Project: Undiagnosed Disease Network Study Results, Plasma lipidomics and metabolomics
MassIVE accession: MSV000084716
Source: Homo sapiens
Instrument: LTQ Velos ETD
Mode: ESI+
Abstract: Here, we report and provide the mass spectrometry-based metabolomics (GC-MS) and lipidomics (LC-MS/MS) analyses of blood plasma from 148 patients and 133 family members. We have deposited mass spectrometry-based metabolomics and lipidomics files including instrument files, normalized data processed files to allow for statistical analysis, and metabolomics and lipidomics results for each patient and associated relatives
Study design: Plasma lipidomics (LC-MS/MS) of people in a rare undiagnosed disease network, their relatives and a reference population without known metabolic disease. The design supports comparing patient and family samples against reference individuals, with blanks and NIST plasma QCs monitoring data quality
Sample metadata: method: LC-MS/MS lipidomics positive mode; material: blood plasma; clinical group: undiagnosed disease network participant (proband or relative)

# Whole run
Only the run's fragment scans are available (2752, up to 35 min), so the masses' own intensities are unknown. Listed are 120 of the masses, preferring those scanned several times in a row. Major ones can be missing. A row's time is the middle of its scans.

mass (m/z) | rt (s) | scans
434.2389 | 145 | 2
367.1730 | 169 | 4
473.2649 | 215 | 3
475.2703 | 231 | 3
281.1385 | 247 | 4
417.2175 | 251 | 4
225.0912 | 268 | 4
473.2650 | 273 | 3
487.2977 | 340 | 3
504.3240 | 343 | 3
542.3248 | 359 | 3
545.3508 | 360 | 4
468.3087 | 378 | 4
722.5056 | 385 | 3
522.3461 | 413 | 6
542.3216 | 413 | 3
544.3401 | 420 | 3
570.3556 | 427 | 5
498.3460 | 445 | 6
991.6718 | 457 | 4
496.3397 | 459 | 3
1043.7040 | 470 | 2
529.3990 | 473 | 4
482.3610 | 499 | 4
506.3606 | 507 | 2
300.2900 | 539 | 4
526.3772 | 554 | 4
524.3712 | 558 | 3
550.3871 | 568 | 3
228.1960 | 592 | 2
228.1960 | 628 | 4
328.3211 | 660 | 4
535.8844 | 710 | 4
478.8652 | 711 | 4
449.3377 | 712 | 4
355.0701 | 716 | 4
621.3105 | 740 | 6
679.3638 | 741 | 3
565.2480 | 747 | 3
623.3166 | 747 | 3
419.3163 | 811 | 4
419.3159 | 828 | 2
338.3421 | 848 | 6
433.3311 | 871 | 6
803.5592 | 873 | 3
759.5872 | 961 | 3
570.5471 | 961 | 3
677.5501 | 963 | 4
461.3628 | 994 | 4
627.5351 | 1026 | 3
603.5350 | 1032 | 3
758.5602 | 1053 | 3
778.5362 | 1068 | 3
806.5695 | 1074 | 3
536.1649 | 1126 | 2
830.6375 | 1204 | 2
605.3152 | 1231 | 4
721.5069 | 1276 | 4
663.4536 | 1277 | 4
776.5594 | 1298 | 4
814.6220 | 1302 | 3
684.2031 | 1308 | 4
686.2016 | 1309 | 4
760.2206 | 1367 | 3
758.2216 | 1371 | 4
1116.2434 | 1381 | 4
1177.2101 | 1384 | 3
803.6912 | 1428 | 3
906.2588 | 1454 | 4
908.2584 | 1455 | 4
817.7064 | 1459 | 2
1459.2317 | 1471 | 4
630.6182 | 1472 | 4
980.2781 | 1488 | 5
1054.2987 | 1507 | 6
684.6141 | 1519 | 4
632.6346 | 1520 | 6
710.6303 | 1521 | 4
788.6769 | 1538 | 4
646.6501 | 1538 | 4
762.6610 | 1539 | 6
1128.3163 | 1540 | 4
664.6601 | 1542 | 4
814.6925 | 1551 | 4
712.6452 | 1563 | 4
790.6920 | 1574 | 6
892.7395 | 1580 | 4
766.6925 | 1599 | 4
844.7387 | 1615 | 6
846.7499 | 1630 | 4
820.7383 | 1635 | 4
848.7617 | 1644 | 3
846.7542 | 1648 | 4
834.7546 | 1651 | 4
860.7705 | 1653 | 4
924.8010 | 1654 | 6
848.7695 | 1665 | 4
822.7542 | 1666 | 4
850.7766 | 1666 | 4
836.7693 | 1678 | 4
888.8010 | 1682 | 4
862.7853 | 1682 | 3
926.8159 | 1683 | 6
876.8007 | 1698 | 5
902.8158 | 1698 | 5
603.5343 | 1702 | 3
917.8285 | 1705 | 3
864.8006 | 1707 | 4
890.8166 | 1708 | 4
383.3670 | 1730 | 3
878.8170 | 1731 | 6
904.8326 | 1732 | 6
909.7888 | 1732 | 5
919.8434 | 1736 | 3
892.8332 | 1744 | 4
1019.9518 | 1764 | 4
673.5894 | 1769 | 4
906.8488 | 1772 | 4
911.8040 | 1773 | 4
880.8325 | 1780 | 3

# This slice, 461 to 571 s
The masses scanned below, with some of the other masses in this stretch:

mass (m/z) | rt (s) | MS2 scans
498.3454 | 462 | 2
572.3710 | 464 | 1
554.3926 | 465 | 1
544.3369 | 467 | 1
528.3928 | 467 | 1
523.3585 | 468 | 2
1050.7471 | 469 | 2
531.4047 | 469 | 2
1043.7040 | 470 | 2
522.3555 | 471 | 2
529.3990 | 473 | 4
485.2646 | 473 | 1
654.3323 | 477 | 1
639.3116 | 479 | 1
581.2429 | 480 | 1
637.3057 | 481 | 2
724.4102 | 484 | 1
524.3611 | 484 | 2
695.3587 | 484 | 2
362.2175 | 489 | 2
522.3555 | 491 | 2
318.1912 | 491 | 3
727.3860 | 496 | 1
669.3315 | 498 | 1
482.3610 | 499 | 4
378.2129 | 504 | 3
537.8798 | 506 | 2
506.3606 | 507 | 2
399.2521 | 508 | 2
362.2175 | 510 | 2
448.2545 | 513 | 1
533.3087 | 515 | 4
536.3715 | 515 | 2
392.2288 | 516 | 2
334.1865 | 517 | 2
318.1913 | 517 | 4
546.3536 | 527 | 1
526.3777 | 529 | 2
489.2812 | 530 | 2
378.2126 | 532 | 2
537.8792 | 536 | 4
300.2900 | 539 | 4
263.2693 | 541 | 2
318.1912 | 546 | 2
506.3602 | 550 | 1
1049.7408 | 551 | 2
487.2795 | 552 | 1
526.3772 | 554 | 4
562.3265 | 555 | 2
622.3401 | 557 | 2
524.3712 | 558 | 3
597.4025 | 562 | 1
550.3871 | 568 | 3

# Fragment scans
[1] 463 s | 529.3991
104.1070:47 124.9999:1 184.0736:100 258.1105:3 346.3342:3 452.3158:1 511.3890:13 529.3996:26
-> Losses from the precursor: H2O to 511.3890. By mass alone: 104.1070 C5H14NO+. Commonly read as 104.1070 (choline), though other structures fit. Formula candidates: C25H58N2O7P+, score 0.36. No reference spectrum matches.

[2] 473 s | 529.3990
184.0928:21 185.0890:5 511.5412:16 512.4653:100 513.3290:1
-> Best ion formula, uncertain: C32H53N2O4+. A better scan would help confirm this. Much of the strong signal is not assigned to this ion.

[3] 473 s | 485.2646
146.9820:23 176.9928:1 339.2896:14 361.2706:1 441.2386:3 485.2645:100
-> Likely formula C23H43O7P ([M+Na]+, ion C23H43NaO7P+). (p = 0.95). Class: Glycerophospholipids.
Peaks:
  146.9820 = C2H5NaO4P+
  339.2896 = C21H39O3+ (loss of C2H4NaO4P)
  485.2645 = C23H43NaO7P+ precursor
Ranked candidates for C23H43O7P [M+Na]+:
  0.17 CCCCCCCCC=CCCCCCCCC(=O)OCC(O)COP1(=O)OCCO1 (in silico)
  0.03 C=COP(=O)(O)OCC(O)COC(=O)CCCCCCCC=CCCCCCCCC (in silico)
  0.80 none of these

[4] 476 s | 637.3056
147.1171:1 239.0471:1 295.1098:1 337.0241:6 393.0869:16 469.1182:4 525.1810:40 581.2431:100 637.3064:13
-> Best ion formula, uncertain: C33H51O8P2+. Another ion of the same compound would help confirm this. (p = 0.74).
Peaks:
  337.0241 = C11H15O8P2+
  393.0869 = C15H23O8P2+
  469.1182 = C21H27O8P2+ (loss of C12H24)
  525.1810 = C25H35O8P2+ (loss of C8H16)
  581.2431 = C29H43O8P2+ (loss of C4H8)
  637.3064 = C33H51O8P2+ precursor

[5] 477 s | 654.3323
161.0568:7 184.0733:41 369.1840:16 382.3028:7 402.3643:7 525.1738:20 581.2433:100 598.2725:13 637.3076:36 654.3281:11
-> Best ion formula, uncertain: C33H54NO8P2+. (p = 0.62).
Peaks:
  184.0733 = C5H15NO4P+
  369.1840 = C19H30O5P+
  581.2433 = C29H43O8P2+ (loss of C4H11N)
  598.2725 = C29H46NO8P2+ (loss of C4H8)
  637.3076 = C33H51O8P2+ (loss of NH3)
  654.3281 = C33H54NO8P2+ precursor

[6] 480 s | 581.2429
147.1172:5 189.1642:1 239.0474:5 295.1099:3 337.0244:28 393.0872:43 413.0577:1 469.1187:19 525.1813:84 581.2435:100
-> Losses from the precursor: C4H8 to 525.1813. By mass alone: 147.1172 C11H15+. Formula: undetermined. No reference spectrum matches.

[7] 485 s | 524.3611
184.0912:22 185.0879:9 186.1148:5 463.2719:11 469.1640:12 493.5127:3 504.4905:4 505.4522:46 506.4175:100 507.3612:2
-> Best ion formula, uncertain: C26H53NO7P+. The selected precursor is its M+2 isotope peak.

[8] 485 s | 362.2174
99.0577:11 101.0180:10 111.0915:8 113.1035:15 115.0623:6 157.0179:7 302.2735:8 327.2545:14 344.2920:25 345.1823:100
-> Ion formula C17H32NO7+; adduct and structure open. A better scan would help confirm this.

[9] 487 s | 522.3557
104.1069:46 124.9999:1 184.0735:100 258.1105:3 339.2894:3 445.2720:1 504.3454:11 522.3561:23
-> Fragments are those of a lysophosphatidylcholine. Mass fits LPC 18:1, C26H52NO7P, as [M+H]+. Double-bond position and branching are not determined.
Peaks:
  104.1069 = C5H14NO+
  184.0735 = C5H15NO4P+
  504.3454 = C26H51NO6P+ (loss of H2O)
  522.3561 = C26H53NO7P+ precursor

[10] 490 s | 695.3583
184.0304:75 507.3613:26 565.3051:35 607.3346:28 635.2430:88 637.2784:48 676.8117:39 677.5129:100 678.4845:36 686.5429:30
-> Formula: undetermined. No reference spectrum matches.

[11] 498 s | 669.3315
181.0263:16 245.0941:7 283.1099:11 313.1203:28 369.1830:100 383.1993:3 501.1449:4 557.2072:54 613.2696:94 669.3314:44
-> Losses from the precursor: C4H8 to 613.2696. Formula candidates: C41H46N2NaO5+, score 0.13. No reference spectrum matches.

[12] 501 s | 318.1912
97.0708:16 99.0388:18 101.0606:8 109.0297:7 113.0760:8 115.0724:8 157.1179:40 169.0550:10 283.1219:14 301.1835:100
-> Ion formula C15H28NO6+; adduct and structure open. A better scan would help confirm this. Much of the strong signal is not assigned to this ion.

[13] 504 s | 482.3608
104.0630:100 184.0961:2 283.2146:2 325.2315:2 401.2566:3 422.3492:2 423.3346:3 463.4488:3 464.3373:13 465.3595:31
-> Probably LPC O-16:0, C24H52NO6P, as [M+H]+. A better scan would help confirm this. (p = 0.78)

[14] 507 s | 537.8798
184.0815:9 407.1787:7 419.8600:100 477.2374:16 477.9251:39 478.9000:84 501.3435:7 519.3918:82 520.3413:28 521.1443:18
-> Reads as inorganic or metal-containing ion. A better scan would help confirm this. (p = 0.78)

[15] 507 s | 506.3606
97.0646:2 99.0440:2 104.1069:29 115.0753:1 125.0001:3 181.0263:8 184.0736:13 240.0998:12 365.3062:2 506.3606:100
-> Likely formula C26H52NO6P ([M+H]+, ion C26H53NO6P+). (p = 0.97).
Peaks:
  97.0646 = C6H9O+
  99.0440 = C5H7O2+
  104.1069 = C5H14NO+
  115.0753 = C6H11O2+
  125.0001 = C2H6O4P+
  181.0263 = C5H10O5P+
  184.0736 = C5H15NO4P+
  240.0998 = C8H19NO5P+
  365.3062 = C23H41O3+
  506.3606 = C26H53NO6P+ precursor

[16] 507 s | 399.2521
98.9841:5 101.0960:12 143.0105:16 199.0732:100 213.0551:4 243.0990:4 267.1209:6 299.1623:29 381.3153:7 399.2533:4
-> C18H39O7P, [M+H]+: Tri(butoxyethyl)phosphate or an isomer (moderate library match). CCCCOCCOP(=O)(OCCOCCCC)OCCOCCCC. Compound class: Organic acids and derivatives / Organic phosphoric acids and derivatives.
Peaks:
  98.9841 = H4O4P+
  101.0960 = C6H13O+
  143.0105 = C2H8O5P+
  199.0732 = C6H16O5P+
  243.0990 = C8H20O6P+ (loss of C10H20O)
  299.1623 = C12H28O6P+ (loss of C6H12O)
  399.2533 = C18H40O7P+ precursor

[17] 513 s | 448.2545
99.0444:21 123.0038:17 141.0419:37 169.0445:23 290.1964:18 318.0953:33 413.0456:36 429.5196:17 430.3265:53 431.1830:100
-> By mass alone: 99.0444 C5H7O2+. Formula: undetermined. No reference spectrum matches.

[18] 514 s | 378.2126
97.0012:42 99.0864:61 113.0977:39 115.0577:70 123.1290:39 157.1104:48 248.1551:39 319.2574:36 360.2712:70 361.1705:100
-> Best ion formula, uncertain: C17H32NO8+. A better scan would help confirm this.

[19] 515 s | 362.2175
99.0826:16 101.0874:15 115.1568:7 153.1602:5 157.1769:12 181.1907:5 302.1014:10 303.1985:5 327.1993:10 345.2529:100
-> Ion formula C17H32NO7+; adduct and structure open. A better scan would help confirm this.

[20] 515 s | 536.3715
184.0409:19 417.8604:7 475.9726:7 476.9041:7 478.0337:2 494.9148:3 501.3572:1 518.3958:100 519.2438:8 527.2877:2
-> Ion formula C27H55NO7P+; adduct and structure open. A better scan would help confirm this. Much of the strong signal is not assigned to this ion.

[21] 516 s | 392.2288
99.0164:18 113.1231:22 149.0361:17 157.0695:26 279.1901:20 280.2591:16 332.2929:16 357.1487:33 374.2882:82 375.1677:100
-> Best ion formula, uncertain: C18H34NO8+. A better scan would help confirm this.

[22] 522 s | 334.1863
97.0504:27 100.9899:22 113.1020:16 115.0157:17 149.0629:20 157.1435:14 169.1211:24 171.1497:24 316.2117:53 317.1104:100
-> By mass alone: 171.1497 C9H19N2O+, 97.0504 C3H5N4+. Formula: undetermined. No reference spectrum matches.

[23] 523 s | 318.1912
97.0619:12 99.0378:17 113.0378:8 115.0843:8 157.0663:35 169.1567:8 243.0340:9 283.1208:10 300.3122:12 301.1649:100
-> Best ion formula, uncertain: C15H28NO6+. A better scan would help confirm this. (p = 0.79).
Peaks:
  113.0378 = C9H5+
  301.1649 = C15H25O6+ (loss of NH3)

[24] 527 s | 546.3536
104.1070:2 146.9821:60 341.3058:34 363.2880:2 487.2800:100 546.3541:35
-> Probably LPC 18:0, C26H54NO7P, as [M+Na]+. (p = 0.74).
Peaks:
  146.9821 = C2H5NaO4P+
  341.3058 = C21H41O3+
  487.2800 = C23H45NaO7P+ (loss of C3H9N)
  546.3541 = C26H54NNaO7P+ precursor

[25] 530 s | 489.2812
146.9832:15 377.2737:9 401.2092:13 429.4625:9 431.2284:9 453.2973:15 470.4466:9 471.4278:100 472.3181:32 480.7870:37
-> Best ion formula, uncertain: C26H42NaO7+. A better scan would help confirm this.

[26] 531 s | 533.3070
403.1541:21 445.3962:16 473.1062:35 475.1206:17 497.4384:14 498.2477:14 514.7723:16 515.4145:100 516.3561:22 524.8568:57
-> Best ion formula, uncertain: C28H46NaO8+. A better scan would help confirm this.

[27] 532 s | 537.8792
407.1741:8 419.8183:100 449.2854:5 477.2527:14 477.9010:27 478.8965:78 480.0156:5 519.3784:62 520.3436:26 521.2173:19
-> Reads as inorganic or metal-containing ion. A better scan would help confirm this. (p = 0.78)

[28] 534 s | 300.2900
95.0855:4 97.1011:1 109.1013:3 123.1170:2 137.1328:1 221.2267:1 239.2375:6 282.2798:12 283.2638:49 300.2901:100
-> [M+H]+ of C18H37NO2; probably Palmitoylethanolamide, CCCCCCCCCCCCCCCC(=O)NCCO or a near isomer. (p = 0.74).
Peaks:
  95.0855 = C7H11+
  109.1013 = C8H13+
  239.2375 = C16H31O+ (loss of C2H7NO)
  282.2798 = C18H36NO+ (loss of H2O)
  283.2638 = C18H35O2+ (loss of NH3)
  300.2901 = C18H38NO2+ precursor

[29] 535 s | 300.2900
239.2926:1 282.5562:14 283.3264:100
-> Ion formula C18H38NO2+; adduct and structure open. A better scan would help confirm this. Much of the strong signal is not assigned to this ion.

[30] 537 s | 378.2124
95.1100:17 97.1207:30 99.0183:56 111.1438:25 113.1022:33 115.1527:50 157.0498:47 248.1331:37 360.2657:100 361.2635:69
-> By mass alone: 157.0498 C7H9O4+, 99.0183 C3H3N2O2+. Formula: undetermined. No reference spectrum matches.

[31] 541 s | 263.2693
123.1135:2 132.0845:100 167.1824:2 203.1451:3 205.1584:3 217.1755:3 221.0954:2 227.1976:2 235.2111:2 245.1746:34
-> Best ion formula, uncertain: C14H35N2O2+. A better scan would help confirm this. Much of the strong signal is not assigned to this ion.

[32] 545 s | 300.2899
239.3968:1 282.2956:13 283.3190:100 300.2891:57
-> Ion formula C18H38NO2+; adduct and structure open. A better scan would help confirm this. Much of the strong signal is not assigned to this ion.

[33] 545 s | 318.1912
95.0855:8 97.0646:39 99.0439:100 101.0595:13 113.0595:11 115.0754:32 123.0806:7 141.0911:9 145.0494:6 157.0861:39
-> Likely formula C15H24O6 ([M+NH4]+, ion C15H28NO6+). (p = 0.87).
Peaks:
  95.0855 = C7H11+
  97.0646 = C6H9O+
  99.0439 = C5H7O2+
  101.0595 = C5H9O2+
  113.0595 = C6H9O2+
  115.0754 = C6H11O2+
  123.0806 = C8H11O+ (loss of C7H17NO5)
  141.0911 = C8H13O2+ (loss of C7H15NO4)
  145.0494 = C6H9O4+ (loss of C9H19NO2)
  157.0861 = C8H13O3+ (loss of C7H15NO3)
Ranked candidates for C15H24O6 [M+NH4]+:
  0.11 CC=COC1C(C2COC(C)(C)O2)OC2OC(C)(C)OC21
  0.89 none of these

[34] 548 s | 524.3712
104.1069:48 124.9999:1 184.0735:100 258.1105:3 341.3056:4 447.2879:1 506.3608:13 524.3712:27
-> LPC 18:0, C26H54NO7P, [M+H]+; lysophosphatidylcholine by its class-specific fragments.
Peaks:
  104.1069 = C5H14NO+
  184.0735 = C5H15NO4P+
  506.3608 = C26H53NO6P+ (loss of H2O)
  524.3712 = C26H55NO7P+ precursor

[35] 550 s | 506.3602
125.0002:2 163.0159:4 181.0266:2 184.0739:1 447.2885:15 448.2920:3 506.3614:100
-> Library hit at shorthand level: LPC O-18:2 | C26H52NO6P | [M+H]+. Class: ether lysophosphatidylcholine.
Peaks:
  125.0002 = C2H6O4P+
  163.0159 = C5H8O4P+
  181.0266 = C5H10O5P+
  184.0739 = C5H15NO4P+
  447.2885 = C23H44O6P+ (loss of C3H9N)
  506.3614 = C26H53NO6P+ precursor

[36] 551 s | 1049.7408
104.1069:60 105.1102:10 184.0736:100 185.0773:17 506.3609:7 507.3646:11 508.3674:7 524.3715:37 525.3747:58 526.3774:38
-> Best ion formula, uncertain: C52H109N2O14P2+. The selected precursor is its M+2 isotope peak. (p = 0.62)

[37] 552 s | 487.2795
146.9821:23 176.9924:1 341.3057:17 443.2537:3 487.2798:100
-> Likely formula C23H45O7P ([M+Na]+, ion C23H45NaO7P+). (p = 0.90). Class: Glycerophospholipids.
Peaks:
  146.9821 = C2H5NaO4P+
  341.3057 = C21H41O3+ (loss of C2H4NaO4P)
  443.2537 = C21H41NaO6P+ (loss of C2H4O)
  487.2798 = C23H45NaO7P+ precursor
Ranked candidates for C23H45O7P [M+Na]+:
  0.19 CCCCCCCCCCCCCCCCCC(=O)OCC(O)COP1(=O)OCCO1 (in silico)
  0.81 none of these

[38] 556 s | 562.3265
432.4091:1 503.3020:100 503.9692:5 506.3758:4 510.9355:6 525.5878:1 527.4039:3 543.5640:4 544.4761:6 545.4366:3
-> Appears at about the same time as scan 34, and the two masses fit one molecule, C26H54NO7P, as [M+H]+ there and [M+K]+ here. That would make the ion C26H54KNO7P+.

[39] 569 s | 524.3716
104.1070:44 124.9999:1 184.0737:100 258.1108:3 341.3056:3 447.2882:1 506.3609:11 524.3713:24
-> Level 3: LPC 18:0 | C26H54NO7P | [M+H]+. Branching and the place of the chain on the backbone are not determined.
Peaks:
  104.1070 = C5H14NO+
  184.0737 = C5H15NO4P+
  506.3609 = C26H53NO6P+ (loss of H2O)
  524.3713 = C26H55NO7P+ precursor

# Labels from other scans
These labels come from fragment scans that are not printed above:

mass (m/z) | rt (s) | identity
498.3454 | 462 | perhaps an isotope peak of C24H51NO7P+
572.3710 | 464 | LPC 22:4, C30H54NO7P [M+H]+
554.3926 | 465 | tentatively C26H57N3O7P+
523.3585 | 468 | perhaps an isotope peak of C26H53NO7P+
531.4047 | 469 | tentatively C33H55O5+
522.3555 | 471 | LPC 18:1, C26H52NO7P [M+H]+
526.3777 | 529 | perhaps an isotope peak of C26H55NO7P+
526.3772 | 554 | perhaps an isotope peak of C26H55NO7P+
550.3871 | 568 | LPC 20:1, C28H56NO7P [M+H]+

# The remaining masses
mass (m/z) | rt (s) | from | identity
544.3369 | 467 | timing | probably [M+Na]+ of the molecule that gives 522.3555 (LPC 18:1)
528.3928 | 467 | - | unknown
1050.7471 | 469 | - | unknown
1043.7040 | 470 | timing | probably [2M+H]+ of the molecule that gives 522.3555 (LPC 18:1)
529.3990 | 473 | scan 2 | tentatively C32H53N2O4+ (the spectrum may be mixed)
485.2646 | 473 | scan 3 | probably C23H43O7P [M+Na]+
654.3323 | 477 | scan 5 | tentatively C33H54NO8P2+
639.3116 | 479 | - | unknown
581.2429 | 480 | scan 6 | unknown
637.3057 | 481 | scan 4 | tentatively C33H51O8P2+
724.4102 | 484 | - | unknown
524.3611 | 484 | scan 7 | perhaps an isotope peak of C26H53NO7P+
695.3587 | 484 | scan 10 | unknown
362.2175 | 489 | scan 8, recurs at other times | probably C17H32NO7+ (perhaps background, or a peak's tail)
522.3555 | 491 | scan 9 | LPC 18:1, C26H52NO7P [M+H]+
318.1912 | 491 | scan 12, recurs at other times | probably C15H28NO6+ (the spectrum may be mixed) (perhaps background, or a peak's tail)
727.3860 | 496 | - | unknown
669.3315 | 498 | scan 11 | unknown
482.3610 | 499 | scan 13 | likely LPC O-16:0, C24H52NO6P [M+H]+
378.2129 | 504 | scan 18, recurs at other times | tentatively C17H32NO8+ (perhaps background, or a peak's tail)
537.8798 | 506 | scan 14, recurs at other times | probably an inorganic or metal-containing ion (perhaps background, or a peak's tail)
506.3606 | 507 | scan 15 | probably C26H52NO6P [M+H]+
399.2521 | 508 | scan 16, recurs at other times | tentatively Tri(butoxyethyl)phosphate or an isomer, C18H39O7P [M+H]+, usually a lab contaminant (perhaps background, or a peak's tail)
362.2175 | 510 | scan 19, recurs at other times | probably C17H32NO7+ (perhaps background, or a peak's tail)
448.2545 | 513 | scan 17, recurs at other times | unknown (perhaps background, or a peak's tail)
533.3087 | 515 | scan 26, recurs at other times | tentatively C28H46NaO8+ (perhaps background, or a peak's tail)
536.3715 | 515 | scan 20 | probably C27H55NO7P+ (the spectrum may be mixed)
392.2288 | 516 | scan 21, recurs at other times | tentatively C18H34NO8+ (perhaps background, or a peak's tail)
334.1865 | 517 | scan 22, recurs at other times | unknown (perhaps background, or a peak's tail)
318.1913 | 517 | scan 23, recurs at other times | tentatively C15H28NO6+ (perhaps background, or a peak's tail)
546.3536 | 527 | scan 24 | likely LPC 18:0, C26H54NO7P [M+Na]+
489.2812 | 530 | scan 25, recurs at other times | tentatively C26H42NaO7+ (perhaps background, or a peak's tail)
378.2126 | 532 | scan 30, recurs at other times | unknown (perhaps background, or a peak's tail)
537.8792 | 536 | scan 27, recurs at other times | probably an inorganic or metal-containing ion (perhaps background, or a peak's tail)
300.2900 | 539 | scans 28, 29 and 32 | likely Palmitoylethanolamide or an isomer, C18H37NO2 [M+H]+
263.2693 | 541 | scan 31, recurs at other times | tentatively C14H35N2O2+ (the spectrum may be mixed) (perhaps background, or a peak's tail)
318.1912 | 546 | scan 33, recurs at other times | probably C15H24O6 [M+NH4]+ (perhaps background, or a peak's tail)
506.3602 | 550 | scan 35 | putatively LPC O-18:2, C26H52NO6P [M+H]+
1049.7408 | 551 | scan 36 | perhaps an isotope peak of C52H109N2O14P2+
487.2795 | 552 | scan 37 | probably C23H45O7P [M+Na]+
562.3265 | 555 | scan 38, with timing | probably [M+K]+ of the molecule that gives 524.3712 (LPC 18:0)
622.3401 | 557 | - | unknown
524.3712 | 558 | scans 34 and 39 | LPC 18:0, C26H54NO7P [M+H]+
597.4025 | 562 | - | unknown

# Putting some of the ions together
- At 471 s, 3 masses probably come from one molecule, LPC 18:1 (C26H52NO7P): 522.3555 [M+H]+, 544.3369 [M+Na]+ and 1043.7040 [2M+H]+.
- At 558 s, 2 masses probably come from one molecule, LPC 18:0 (C26H54NO7P): 524.3712 [M+H]+ and 562.3265 [M+K]+.